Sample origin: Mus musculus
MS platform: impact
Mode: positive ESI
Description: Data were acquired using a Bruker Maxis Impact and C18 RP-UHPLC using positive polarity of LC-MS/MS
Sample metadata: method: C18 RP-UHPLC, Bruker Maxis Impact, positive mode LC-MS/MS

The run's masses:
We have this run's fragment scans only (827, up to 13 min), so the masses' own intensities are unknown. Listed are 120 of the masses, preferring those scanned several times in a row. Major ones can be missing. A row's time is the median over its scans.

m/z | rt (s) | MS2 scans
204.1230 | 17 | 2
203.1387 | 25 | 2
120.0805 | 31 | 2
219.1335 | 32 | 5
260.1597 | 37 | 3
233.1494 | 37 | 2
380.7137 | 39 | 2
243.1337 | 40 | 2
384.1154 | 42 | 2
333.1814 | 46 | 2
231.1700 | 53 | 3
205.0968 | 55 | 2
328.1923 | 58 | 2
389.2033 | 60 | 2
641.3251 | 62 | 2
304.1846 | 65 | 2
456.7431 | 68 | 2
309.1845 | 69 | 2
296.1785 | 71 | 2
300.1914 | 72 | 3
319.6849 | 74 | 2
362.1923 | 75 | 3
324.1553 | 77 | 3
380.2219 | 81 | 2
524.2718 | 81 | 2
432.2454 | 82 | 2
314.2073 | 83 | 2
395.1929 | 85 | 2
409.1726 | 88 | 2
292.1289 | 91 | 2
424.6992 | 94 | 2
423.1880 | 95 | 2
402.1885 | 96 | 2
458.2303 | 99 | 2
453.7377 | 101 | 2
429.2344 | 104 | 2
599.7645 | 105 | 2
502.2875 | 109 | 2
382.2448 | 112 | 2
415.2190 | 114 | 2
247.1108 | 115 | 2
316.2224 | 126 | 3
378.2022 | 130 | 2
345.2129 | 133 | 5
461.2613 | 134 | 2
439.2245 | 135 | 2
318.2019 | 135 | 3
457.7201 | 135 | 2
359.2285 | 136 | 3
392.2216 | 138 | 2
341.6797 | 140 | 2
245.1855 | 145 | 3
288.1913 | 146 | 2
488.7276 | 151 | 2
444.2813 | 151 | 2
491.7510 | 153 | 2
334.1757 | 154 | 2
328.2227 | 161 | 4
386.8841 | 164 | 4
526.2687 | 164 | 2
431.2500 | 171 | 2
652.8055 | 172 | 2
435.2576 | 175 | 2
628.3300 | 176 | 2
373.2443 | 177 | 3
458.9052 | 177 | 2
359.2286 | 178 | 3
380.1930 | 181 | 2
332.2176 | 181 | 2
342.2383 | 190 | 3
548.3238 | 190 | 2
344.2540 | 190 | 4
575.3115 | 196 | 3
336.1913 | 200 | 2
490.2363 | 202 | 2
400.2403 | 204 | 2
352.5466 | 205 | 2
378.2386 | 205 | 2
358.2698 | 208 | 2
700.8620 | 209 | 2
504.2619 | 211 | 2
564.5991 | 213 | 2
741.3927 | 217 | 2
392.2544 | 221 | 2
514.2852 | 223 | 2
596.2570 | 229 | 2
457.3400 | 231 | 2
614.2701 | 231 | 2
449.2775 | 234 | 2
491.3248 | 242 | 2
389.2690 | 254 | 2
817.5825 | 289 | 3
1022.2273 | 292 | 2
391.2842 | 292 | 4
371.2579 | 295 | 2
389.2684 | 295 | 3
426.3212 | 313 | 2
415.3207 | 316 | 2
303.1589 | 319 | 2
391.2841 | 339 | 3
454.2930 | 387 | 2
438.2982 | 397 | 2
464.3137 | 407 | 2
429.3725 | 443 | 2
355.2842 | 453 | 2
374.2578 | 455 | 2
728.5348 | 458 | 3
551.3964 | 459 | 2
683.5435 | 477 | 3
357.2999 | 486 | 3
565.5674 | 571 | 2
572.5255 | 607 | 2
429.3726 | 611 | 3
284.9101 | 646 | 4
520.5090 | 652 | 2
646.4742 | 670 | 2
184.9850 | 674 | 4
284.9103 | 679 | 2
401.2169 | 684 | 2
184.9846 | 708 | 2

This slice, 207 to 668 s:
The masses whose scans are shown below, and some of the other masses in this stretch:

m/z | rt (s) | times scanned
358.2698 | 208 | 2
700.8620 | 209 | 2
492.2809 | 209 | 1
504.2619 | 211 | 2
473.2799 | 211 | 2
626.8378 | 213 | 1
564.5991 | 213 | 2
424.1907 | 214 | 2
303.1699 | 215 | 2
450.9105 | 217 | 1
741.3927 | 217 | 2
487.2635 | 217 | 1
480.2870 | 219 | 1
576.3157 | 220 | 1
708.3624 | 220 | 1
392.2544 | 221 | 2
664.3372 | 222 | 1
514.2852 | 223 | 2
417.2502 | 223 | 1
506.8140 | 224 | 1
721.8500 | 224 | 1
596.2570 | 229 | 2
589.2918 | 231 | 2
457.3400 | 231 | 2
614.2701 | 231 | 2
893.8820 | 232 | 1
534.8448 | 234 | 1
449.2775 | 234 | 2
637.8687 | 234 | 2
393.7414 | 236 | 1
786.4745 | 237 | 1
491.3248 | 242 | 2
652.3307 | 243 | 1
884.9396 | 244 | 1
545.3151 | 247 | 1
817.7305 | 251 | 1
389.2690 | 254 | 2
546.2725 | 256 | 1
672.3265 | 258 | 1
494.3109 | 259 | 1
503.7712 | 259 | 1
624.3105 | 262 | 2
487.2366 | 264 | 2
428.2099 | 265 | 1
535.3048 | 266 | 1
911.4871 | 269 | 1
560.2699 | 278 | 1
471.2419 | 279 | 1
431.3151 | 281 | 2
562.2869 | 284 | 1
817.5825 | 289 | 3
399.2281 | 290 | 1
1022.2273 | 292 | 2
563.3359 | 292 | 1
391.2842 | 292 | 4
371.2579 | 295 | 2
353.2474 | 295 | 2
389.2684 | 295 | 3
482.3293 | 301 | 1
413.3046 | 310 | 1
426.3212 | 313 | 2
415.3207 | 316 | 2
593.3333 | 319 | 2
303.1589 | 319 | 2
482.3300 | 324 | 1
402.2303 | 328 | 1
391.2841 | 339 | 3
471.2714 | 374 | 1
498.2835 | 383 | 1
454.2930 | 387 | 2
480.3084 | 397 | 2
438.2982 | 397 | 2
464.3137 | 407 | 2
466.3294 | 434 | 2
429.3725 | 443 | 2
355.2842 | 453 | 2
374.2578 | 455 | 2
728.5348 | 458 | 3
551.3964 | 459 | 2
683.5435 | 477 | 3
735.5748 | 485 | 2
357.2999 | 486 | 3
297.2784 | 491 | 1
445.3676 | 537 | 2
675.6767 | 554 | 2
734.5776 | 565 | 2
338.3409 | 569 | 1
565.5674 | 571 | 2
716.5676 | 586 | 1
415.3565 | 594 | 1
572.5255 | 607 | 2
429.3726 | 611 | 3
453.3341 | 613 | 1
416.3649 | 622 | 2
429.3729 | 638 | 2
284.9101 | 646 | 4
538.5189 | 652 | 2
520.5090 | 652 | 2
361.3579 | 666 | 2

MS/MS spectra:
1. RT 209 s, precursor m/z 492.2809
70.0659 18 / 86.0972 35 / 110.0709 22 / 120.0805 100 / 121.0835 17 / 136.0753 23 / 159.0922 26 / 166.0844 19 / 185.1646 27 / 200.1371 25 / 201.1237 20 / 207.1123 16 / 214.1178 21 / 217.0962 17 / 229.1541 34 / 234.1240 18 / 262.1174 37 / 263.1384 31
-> C24H38N5O6+; most likely C24H37N5O6 as [M+H]+. No structure assigned.
Assigned peaks:
  263.1384: C14H19N2O3+
  262.1174: C13H16N3O3+
  234.1240: C12H16N3O2+
  229.1541: C11H21N2O3+
  217.0962: C12H13N2O2+
  214.1178: C9H16N3O3+
  207.1123: C11H15N2O2+
  201.1237: C9H17N2O3+
  185.1646: C10H21N2O+
  166.0844: C7H10N4O+•
  159.0922: C10H11N2+
  136.0753: C8H10NO+
  110.0709: C5H8N3+
  86.0972: C5H12N+
  70.0659: C4H8N+

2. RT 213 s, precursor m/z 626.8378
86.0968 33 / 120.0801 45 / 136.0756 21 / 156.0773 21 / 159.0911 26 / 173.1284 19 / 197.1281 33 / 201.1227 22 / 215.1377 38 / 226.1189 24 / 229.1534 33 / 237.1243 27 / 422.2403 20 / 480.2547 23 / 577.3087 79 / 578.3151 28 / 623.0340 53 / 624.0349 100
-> Small ions: 159.0911 C10H11N2+, 136.0756 C8H10NO+, 86.0968 C5H12N+. Often a marker: 159.0911 (tryptophan immonium), 136.0756 (tyrosine immonium), 86.0968 (leucine or isoleucine immonium); isomers are possible. No formula scored well. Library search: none.

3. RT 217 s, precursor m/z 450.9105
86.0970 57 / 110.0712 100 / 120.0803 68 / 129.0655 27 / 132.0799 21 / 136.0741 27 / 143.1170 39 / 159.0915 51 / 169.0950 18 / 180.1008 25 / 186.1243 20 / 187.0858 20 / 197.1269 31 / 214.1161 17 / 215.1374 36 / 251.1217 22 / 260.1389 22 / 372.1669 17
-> Small ions: 159.0915 C10H11N2+, 132.0799 C9H10N+, 129.0655 C5H9N2O2+, 86.0970 C5H12N+. Often a marker: 159.0915 (tryptophan immonium), 86.0970 (leucine or isoleucine immonium); isomers are possible. No formula scored well. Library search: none.

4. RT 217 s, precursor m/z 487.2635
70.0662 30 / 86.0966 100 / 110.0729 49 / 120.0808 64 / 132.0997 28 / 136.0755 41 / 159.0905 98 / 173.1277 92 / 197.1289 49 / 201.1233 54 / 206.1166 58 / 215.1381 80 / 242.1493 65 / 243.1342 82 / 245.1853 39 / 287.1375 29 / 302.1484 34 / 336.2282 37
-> Small ions: 136.0755 C8H10NO+, 86.0966 C5H12N+. Often a marker: 136.0755 (tyrosine immonium), 86.0966 (leucine or isoleucine immonium); isomers are possible. No formula scored well. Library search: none.

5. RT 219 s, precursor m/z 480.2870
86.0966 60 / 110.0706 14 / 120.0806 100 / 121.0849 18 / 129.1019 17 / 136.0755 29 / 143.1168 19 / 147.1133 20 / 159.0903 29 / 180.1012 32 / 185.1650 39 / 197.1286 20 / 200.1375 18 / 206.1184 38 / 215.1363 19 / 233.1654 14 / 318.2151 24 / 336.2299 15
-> Small ions: 136.0755 C8H10NO+, 110.0706 C5H8N3+, 86.0966 C5H12N+. Often a marker: 136.0755 (tyrosine immonium), 86.0966 (leucine or isoleucine immonium); isomers are possible. No formula scored well. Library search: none.

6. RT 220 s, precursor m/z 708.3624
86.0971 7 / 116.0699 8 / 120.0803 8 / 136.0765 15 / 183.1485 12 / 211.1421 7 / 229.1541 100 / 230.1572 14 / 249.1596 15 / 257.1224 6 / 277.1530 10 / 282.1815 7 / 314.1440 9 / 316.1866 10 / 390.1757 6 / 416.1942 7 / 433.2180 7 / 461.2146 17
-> Small ions: 116.0699 C5H10NO2+. No formula scored well. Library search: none.

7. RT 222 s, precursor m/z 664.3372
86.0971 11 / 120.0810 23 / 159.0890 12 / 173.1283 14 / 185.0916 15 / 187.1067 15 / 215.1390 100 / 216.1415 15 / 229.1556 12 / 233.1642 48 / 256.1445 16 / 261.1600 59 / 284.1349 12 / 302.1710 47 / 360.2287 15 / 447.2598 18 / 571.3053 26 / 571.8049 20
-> Small ions: 173.1283 C8H17N2O2+. No formula scored well. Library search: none.

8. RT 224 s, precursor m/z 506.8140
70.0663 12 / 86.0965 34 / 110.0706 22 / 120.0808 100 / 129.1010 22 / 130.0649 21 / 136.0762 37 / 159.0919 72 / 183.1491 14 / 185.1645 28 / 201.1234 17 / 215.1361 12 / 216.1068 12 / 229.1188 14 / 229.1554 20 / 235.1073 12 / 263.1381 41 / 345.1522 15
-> Small ions: 136.0762 C8H10NO+, 130.0649 C9H8N+, 110.0706 C5H8N3+, 86.0965 C5H12N+. Often a marker: 136.0762 (tyrosine immonium), 130.0649 (indole methylene), 110.0706 (histidine immonium); isomers are possible. No formula scored well. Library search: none.

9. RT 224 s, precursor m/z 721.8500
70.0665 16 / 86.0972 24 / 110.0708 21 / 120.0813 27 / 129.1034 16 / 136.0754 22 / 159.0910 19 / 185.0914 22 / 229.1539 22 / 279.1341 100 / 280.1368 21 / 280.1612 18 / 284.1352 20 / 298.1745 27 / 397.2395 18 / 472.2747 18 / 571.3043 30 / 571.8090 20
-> Small ions: 159.0910 C10H11N2+, 136.0754 C8H10NO+, 110.0708 C5H8N3+. Often a marker: 159.0910 (tryptophan immonium), 136.0754 (tyrosine immonium), 110.0708 (histidine immonium); isomers are possible. No formula scored well. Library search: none.

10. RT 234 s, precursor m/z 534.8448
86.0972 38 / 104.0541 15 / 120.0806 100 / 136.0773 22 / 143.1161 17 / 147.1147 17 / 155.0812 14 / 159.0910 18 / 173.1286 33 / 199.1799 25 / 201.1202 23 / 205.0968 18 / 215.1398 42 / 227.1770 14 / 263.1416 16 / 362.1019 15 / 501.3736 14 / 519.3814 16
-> Small ions: 159.0910 C10H11N2+, 155.0812 C7H11N2O2+. Often a marker: 159.0910 (tryptophan immonium); isomers are possible. No formula scored well. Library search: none.

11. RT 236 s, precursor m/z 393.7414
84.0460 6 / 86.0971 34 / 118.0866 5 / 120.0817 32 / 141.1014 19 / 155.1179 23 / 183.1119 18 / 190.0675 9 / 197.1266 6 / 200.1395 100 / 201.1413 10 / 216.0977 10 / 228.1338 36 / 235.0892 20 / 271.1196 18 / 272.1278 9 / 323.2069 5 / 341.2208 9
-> Small ions: 155.1179 C8H15N2O+, 118.0866 C5H12NO2+. No formula scored well. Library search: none.

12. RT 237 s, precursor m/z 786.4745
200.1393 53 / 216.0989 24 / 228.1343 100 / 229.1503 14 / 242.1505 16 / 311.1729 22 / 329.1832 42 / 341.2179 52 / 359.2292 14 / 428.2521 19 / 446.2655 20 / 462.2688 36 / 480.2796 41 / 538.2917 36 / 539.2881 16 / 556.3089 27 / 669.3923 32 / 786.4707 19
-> C35H64N9O11+; most likely C35H63N9O11 as [M+H]+. No structure assigned.
Assigned peaks:
  786.4707: precursor
  539.2881: C20H41N7O10+•
  538.2917: C19H40N9O9+
  329.1832: C15H21N8O+
  311.1729: C15H19N8+
  228.1343: C10H18N3O3+
  216.0989: C9H10N7+
  200.1393: C9H18N3O2+

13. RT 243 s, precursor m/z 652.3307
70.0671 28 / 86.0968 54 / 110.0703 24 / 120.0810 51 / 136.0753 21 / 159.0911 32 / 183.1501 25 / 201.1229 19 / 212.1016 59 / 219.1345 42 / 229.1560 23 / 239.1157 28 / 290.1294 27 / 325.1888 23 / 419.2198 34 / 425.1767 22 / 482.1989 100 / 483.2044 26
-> Small ions: 159.0911 C10H11N2+, 136.0753 C8H10NO+, 110.0703 C5H8N3+, 86.0968 C5H12N+. Often a marker: 159.0911 (tryptophan immonium), 136.0753 (tyrosine immonium), 110.0703 (histidine immonium); isomers are possible. No formula scored well. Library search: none.

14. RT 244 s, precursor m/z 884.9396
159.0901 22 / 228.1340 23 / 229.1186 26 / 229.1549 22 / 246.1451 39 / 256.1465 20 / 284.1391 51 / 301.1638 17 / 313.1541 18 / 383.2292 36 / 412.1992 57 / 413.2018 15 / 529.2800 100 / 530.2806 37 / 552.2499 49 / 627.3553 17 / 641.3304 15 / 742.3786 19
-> No formula scored well. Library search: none.

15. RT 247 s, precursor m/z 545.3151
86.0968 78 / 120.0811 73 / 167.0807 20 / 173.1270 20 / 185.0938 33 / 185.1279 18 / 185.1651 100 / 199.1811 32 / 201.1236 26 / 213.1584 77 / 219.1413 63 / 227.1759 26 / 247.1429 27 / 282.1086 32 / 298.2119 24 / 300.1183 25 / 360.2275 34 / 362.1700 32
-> Small ions: 86.0968 C5H12N+. Often a marker: 86.0968 (leucine or isoleucine immonium); isomers are possible. No formula scored well. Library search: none.

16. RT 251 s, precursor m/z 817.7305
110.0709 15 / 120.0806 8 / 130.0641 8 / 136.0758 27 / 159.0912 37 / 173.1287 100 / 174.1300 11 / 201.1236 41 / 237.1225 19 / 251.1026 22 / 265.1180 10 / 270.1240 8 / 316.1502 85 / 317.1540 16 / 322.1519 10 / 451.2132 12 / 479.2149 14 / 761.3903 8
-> Small ions: 159.0912 C10H11N2+, 136.0758 C8H10NO+, 130.0641 C9H8N+, 110.0709 C5H8N3+. Often a marker: 159.0912 (tryptophan immonium), 136.0758 (tyrosine immonium); isomers are possible. No formula scored well. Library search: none.

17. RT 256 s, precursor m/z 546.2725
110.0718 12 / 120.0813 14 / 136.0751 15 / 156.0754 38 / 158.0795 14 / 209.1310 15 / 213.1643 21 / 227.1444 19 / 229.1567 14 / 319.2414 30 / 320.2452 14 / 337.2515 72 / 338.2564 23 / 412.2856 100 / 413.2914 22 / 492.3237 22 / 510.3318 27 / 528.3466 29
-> C26H44NO9S+; most likely C26H43NO9S as [M+H]+. No structure assigned. Class: Steroids and steroid derivatives. This scan alone may not settle the call.
Assigned peaks:
  412.2856: C23H42NO3S+
  337.2515: C24H33O+
  319.2414: C24H31+
  213.1643: C16H21+
  209.1310: C16H17+
  136.0751: C8H10NO+
Candidates for C26H43NO9S [M+H]+, with the chance of each:
  0.13 CC(CCC(=O)NCC(=O)O)C1CCC2C3C(O)CC4CC(OS(=O)(=O)O)CCC4(C)C3CC(O)C12C
  0.06 CC(CCC(=O)NCC(=O)O)C1CCC2C3C(OS(=O)(=O)O)CC4CC(O)CCC4(C)C3CC(O)C12C
  0.81 none of these

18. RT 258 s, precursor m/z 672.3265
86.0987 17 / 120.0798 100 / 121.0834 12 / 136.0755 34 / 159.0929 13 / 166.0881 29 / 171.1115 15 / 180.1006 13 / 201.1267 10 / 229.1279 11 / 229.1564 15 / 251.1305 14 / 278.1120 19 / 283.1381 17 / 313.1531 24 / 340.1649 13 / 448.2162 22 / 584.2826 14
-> Small ions: 136.0755 C8H10NO+. Often a marker: 136.0755 (tyrosine immonium); isomers are possible. No formula scored well. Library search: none.

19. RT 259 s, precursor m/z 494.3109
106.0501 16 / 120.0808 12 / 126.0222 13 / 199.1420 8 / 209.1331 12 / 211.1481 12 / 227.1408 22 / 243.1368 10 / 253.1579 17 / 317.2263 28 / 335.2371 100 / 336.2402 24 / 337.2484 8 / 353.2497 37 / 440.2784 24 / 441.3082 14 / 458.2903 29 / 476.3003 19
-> Ion formula probably C27H44NO7+. This scan alone may not settle the call.
Assigned peaks:
  476.3003: C27H42NO6+ loss of H2O
  458.2903: C27H40NO5+ loss of 2 H2O
  441.3082: C24H43NO6+•
  440.2784: C27H38NO4+ loss of 3 H2O
  335.2371: C24H31O+
  317.2263: C24H29+
  253.1579: C18H21O+
  243.1368: C16H19O2+
  211.1481: C16H19+

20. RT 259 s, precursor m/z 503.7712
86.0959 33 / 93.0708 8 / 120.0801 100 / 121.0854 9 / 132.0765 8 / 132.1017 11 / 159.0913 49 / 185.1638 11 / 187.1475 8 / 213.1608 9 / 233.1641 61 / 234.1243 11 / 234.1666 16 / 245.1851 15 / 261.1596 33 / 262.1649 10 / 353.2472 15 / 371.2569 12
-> Small ions: 159.0913 C10H11N2+, 132.1017 C6H14NO2+, 86.0959 C5H12N+. Often a marker: 159.0913 (tryptophan immonium), 86.0959 (leucine or isoleucine immonium); isomers are possible. No formula scored well. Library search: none.

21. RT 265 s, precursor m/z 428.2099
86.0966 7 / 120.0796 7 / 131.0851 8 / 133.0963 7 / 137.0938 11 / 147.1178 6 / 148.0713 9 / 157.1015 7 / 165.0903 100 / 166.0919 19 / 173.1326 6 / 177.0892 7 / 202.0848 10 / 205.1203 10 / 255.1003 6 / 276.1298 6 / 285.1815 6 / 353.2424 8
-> C21H34NO6S+; most likely C21H33NO6S as [M+H]+. No structure assigned. This scan alone may not settle the call.
Assigned peaks:
  202.0848: C12H12NO2+
  173.1326: C13H17+
  165.0903: C10H13O2+
  157.1015: C12H13+
  131.0851: C10H11+
  86.0966: C5H12N+
Candidates for C21H33NO6S [M+H]+, with the chance of each:
  0.18 Cc1c(C)c2c(c(C)c1O)CCC(C)(CCCC(C)C(=O)NCCS(=O)(=O)O)O2 (in silico)
  0.82 none of these

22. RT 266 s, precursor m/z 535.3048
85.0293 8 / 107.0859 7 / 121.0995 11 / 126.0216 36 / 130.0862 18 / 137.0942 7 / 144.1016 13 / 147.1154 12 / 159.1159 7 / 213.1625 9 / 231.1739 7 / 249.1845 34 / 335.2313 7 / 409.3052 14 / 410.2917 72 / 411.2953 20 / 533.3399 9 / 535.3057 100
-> C25H47N2O8S+; most likely C25H46N2O8S as [M+H]+. No structure assigned. Class: Fatty Acyls.
Assigned peaks:
  535.3057: precursor
  410.2917: C20H44NO5S+
  409.3052: C23H41N2O4+
  335.2313: C19H31N2O3+
  249.1845: C16H25O2+
  231.1739: C16H23O+
  213.1625: C16H21+
  159.1159: C12H15+
  144.1016: C7H14NO2+
  130.0862: C6H12NO2+
  126.0216: C2H8NO3S+
  107.0859: C8H11+
Candidates for C25H46N2O8S [M+H]+, with the chance of each:
  0.22 C[N+](C)(C)CC(CC(=O)[O-])OC(=O)CCCCCCCC=CCCCCCC(=O)NCCS(=O)(=O)O (in silico)
  0.78 none of these

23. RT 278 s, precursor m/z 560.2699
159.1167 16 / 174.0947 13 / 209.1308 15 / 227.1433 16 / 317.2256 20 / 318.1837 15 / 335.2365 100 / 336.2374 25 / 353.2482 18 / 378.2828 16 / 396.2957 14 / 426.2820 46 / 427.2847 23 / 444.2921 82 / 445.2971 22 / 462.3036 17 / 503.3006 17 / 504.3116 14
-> Small ions: 159.1167 C12H15+. No formula scored well. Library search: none.

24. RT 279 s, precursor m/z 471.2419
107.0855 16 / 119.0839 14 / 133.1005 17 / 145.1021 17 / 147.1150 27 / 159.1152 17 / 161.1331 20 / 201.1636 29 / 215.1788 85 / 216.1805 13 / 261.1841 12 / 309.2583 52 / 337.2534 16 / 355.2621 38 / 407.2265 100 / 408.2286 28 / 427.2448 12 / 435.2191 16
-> Ion formula probably C24H39O7S+. The call may need more than this one scan.

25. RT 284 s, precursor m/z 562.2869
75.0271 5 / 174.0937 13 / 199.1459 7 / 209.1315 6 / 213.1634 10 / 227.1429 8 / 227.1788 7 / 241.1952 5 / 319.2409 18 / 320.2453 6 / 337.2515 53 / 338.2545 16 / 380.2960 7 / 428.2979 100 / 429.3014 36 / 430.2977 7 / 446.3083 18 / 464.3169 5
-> Candidate ion formulas, none certain: C27H48NO7S2+ 0.11. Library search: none.

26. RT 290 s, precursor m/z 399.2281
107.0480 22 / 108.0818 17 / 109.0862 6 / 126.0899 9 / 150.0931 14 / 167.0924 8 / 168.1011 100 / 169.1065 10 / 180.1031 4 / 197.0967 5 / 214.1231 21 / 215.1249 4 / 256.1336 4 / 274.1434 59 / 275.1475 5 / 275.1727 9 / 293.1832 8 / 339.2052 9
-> C23H31N2O4+; most likely C23H30N2O4 as [M+H]+. No structure assigned. This scan alone may not settle the call.
Assigned peaks:
  339.2052: C21H27N2O2+ loss of C2H4O2
  274.1434: C16H20NO3+
  256.1336: C16H18NO2+
  214.1231: C14H16NO+
  168.1011: C9H14NO2+
  107.0480: C7H7O+

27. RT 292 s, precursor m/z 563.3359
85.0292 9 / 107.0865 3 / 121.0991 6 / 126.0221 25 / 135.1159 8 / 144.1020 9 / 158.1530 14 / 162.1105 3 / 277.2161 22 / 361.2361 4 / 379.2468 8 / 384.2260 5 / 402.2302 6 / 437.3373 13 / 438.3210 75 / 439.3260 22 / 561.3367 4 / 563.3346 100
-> Ion formula probably C27H51N2O8S+.
Assigned peaks:
  563.3346: precursor
  438.3210: C25H44NO5+
  437.3373: C25H45N2O4+
  402.2302: C20H36NO5S+
  379.2468: C22H35O5+
  277.2161: C18H29O2+
  158.1530: C9H20NO+
  144.1020: C7H14NO2+
  135.1159: C10H15+
  126.0221: C2H8NO3S+
Candidates for C27H50N2O8S [M+H]+, with the chance of each:
  0.18 C[N+](C)(C)CC(CC(=O)[O-])OC(=O)CCCCCCCC=CCCCCCCCC(=O)NCCS(=O)(=O)O (in silico)
  0.82 none of these

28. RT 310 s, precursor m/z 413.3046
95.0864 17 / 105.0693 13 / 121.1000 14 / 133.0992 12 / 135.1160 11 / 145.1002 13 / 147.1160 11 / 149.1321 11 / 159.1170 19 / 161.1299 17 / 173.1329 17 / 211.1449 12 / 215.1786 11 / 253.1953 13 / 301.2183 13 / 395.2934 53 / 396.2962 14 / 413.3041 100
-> The ion is C27H41O3+. Class: Steroids and steroid derivatives.
Assigned peaks:
  413.3041: precursor
  395.2934: C27H39O2+ loss of H2O
  253.1953: C19H25+
  215.1786: C16H23+
  173.1329: C13H17+
  159.1170: C12H15+
  149.1321: C11H17+
  147.1160: C11H15+
  145.1002: C11H13+
  135.1160: C10H15+
  121.1000: C9H13+
  105.0693: C8H9+
Candidates for C27H40O3 [M+H]+, with the chance of each:
  0.27 Calcipotriol, C=C1C(=CC=C2CCCC3(C)C2CCC3C(C)C=CC(O)C2CC2)CC(O)CC1O
  0.08 C=C1C(=CC=C2CCCC3(C)C2CCC3C(C)CC#CC(C)(C)O)CC(O)CC1O
  0.05 C=C1C(=CC=C2CCCC3(C)C2CCC3C(C)C=C=CC(C)(C)O)CC(O)CC1O
  0.60 none of these

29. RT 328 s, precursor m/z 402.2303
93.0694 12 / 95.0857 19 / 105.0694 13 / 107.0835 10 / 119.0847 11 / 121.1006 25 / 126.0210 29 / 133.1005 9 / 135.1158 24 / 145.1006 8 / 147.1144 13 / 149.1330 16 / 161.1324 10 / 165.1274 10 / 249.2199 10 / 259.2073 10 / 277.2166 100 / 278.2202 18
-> Tentatively the lipid FA 18:3;O amide of taurine (C20H35NO5S, [M+H]+).
Assigned peaks:
  277.2166: C18H29O2+
  259.2073: C15H31OS+
  249.2199: C17H29O+
  165.1274: C11H17O+
  161.1324: C12H17+
  149.1330: C11H17+
  145.1006: C11H13+
  135.1158: C10H15+
  133.1005: C10H13+
  126.0210: C2H8NO3S+
  121.1006: C9H13+
  119.0847: C9H11+
  105.0694: C8H9+
  95.0857: C7H11+
  93.0694: C7H9+

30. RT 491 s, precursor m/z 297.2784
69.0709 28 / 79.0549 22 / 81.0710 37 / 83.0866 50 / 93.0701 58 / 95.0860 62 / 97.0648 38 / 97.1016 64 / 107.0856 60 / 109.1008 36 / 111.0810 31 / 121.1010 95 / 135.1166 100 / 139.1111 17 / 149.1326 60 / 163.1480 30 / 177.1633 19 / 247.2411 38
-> C19H37O2+; most likely C19H36O2 as [M+H]+. No structure assigned. Class: Fatty Acyls.
Assigned peaks:
  247.2411: C18H31+
  163.1480: C12H19+
  149.1326: C11H17+
  139.1111: C9H15O+
  135.1166: C10H15+
  121.1010: C9H13+
  111.0810: C7H11O+
  109.1008: C8H13+
  107.0856: C8H11+
  97.1016: C7H13+
  97.0648: C6H9O+
  95.0860: C7H11+
  93.0701: C7H9+
  79.0549: C6H7+

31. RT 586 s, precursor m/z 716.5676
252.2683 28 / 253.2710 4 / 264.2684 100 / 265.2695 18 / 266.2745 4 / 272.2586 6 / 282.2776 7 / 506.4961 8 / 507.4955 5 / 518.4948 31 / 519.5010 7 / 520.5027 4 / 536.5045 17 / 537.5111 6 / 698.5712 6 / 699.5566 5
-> Likely the lipid HexCer 34:1;O3 (C40H77NO9, [M+H]+).
Assigned peaks:
  536.5045: C34H66NO3+
  282.2776: C18H36NO+
  272.2586: C16H34NO2+
  264.2684: C18H34N+
  252.2683: C17H34N+

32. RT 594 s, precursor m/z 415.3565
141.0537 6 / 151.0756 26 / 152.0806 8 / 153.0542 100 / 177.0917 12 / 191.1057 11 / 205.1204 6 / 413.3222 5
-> Small ions: 153.0542 C8H9O3+, 151.0756 C9H11O2+. No formula scored well. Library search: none.

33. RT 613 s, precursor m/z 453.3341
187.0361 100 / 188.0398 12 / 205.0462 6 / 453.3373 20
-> Ion formula probably C28H46NaO3+.
Assigned peaks:
  453.3373: precursor
  187.0361: C9H8NaO3+
Candidates for C28H46O3 [M+Na]+, with the chance of each:
  0.11 Cc1c(O)cc2c(c1C=O)OC(C)(CCCC(C)CCCC(C)CCCC(C)C)CC2
  0.10 Cc1cc(O)c(C=O)c2c1OC(C)(CCCC(C)CCCC(C)CCCC(C)C)CC2
  0.06 CC(=O)c1c(O)ccc2c1OC(C)(CCCC(C)CCCC(C)CCCC(C)C)CC2
  0.04 CC(=O)c1cc2c(cc1O)OC(C)(CCCC(C)CCCC(C)CCCC(C)C)CC2
  0.69 none of these

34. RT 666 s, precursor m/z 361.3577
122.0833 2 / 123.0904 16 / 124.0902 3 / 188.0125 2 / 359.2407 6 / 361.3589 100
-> C24H45N2+; most likely C24H45N2 as [M]+. No structure assigned. This scan alone may not settle the call.
Assigned peaks:
  361.3589: precursor
  123.0904: C7H11N2+
  122.0833: C7H10N2+•
Candidates for C24H45N2 [M]+, with the chance of each:
  0.14 CCCCCCCCCCCCCCCCC[n+]1ccc(N(C)C)cc1 (in silico)
  0.03 CC(C)CCCC(C)CCCC(C)CCCC[n+]1ccc(N(C)C)cc1
  0.83 none of these

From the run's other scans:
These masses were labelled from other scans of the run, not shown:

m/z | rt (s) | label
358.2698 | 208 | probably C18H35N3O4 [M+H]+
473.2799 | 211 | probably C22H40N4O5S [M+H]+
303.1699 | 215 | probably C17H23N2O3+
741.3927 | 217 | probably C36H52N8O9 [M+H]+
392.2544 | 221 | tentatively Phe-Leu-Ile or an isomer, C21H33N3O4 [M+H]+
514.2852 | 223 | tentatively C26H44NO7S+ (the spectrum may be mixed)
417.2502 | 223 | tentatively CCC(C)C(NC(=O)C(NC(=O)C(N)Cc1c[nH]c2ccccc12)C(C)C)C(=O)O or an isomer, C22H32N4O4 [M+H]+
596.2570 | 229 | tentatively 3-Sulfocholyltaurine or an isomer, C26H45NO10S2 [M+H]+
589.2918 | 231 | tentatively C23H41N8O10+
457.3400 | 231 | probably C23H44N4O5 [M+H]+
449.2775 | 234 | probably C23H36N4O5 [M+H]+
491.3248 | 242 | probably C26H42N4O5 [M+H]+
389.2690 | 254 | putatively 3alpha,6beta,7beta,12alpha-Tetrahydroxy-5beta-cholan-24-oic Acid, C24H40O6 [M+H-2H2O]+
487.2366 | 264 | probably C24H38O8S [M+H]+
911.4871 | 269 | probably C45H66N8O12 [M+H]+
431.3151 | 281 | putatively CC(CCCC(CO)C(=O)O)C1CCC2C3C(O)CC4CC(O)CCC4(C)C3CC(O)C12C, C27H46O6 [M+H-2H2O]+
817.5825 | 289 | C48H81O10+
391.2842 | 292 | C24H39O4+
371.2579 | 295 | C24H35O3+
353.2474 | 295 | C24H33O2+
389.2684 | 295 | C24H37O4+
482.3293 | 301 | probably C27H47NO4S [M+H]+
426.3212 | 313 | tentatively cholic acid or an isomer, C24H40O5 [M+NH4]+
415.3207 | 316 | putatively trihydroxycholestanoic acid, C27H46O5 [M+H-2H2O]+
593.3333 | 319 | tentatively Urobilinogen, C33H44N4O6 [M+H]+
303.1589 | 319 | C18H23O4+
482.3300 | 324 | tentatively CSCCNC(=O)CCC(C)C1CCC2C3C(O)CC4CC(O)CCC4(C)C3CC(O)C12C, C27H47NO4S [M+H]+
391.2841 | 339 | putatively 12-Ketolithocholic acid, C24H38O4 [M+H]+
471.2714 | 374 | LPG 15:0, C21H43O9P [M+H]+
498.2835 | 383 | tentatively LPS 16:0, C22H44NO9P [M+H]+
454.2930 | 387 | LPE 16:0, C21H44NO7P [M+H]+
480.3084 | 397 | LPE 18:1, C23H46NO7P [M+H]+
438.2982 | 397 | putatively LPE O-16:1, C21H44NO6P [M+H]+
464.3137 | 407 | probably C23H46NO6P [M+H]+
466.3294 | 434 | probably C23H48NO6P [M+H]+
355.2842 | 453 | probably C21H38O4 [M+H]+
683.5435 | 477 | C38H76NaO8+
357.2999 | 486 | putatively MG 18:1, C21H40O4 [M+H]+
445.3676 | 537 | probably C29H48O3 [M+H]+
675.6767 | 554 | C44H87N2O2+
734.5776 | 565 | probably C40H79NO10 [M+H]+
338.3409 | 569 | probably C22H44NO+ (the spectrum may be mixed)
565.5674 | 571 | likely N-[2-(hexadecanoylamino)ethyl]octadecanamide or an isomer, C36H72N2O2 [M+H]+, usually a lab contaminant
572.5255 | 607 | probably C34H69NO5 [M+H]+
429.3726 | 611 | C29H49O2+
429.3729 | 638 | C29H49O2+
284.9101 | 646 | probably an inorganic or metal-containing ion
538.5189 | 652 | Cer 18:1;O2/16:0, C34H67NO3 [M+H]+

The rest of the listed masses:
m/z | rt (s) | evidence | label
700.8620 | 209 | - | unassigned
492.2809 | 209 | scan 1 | probably C24H37N5O6 [M+H]+
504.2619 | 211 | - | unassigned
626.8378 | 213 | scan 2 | unassigned
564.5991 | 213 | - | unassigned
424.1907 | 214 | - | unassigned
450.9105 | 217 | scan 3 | unassigned
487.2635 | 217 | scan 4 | unassigned
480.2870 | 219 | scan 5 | unassigned
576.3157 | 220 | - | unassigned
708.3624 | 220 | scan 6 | unassigned
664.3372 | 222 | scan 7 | unassigned
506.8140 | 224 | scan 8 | unassigned
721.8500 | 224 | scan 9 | unassigned
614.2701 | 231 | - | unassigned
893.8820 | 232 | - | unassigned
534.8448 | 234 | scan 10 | unassigned
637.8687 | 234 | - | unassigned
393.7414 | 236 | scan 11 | unassigned
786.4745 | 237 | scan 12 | probably C35H63N9O11 [M+H]+
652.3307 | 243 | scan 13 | unassigned
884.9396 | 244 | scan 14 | unassigned
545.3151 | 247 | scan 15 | unassigned
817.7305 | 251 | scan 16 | unassigned
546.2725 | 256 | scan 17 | probably C26H43NO9S [M+H]+
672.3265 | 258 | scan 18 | unassigned
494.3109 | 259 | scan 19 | tentatively C27H44NO7+
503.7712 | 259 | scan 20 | unassigned
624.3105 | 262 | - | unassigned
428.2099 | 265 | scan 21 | probably C21H33NO6S [M+H]+
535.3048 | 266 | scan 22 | probably C25H46N2O8S [M+H]+
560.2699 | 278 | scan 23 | unassigned
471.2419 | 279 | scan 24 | tentatively C24H39O7S+
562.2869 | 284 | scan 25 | unassigned
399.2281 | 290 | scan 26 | probably C23H30N2O4 [M+H]+
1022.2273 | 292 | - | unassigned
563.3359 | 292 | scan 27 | tentatively C27H51N2O8S+
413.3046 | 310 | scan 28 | C27H41O3+
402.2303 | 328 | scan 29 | tentatively FA 18:3;O amide of taurine, C20H35NO5S [M+H]+
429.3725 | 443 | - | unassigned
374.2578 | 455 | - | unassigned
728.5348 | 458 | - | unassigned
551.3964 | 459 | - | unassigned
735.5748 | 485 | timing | probably [2M+Na]+ of the molecule that gives 357.2999 (putatively MG 18:1)
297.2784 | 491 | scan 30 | probably C19H36O2 [M+H]+
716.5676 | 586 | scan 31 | likely HexCer 34:1;O3, C40H77NO9 [M+H]+
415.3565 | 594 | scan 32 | unassigned
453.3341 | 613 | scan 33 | tentatively C28H46NaO3+
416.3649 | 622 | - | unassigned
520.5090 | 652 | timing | probably [M+H-H2O]+ of the molecule that gives 538.5189 (Cer 18:1;O2/16:0)
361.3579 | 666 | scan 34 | probably C24H45N2 [M]+

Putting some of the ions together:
- At 486 s, 2 masses probably come from one molecule, putatively MG 18:1 (C21H40O4): 357.2999 [M+H]+ and 735.5748 [2M+Na]+.
- At 652 s, 2 masses probably come from one molecule, Cer 18:1;O2/16:0 (C34H67NO3): 538.5189 [M+H]+ and 520.5090 [M+H-H2O]+.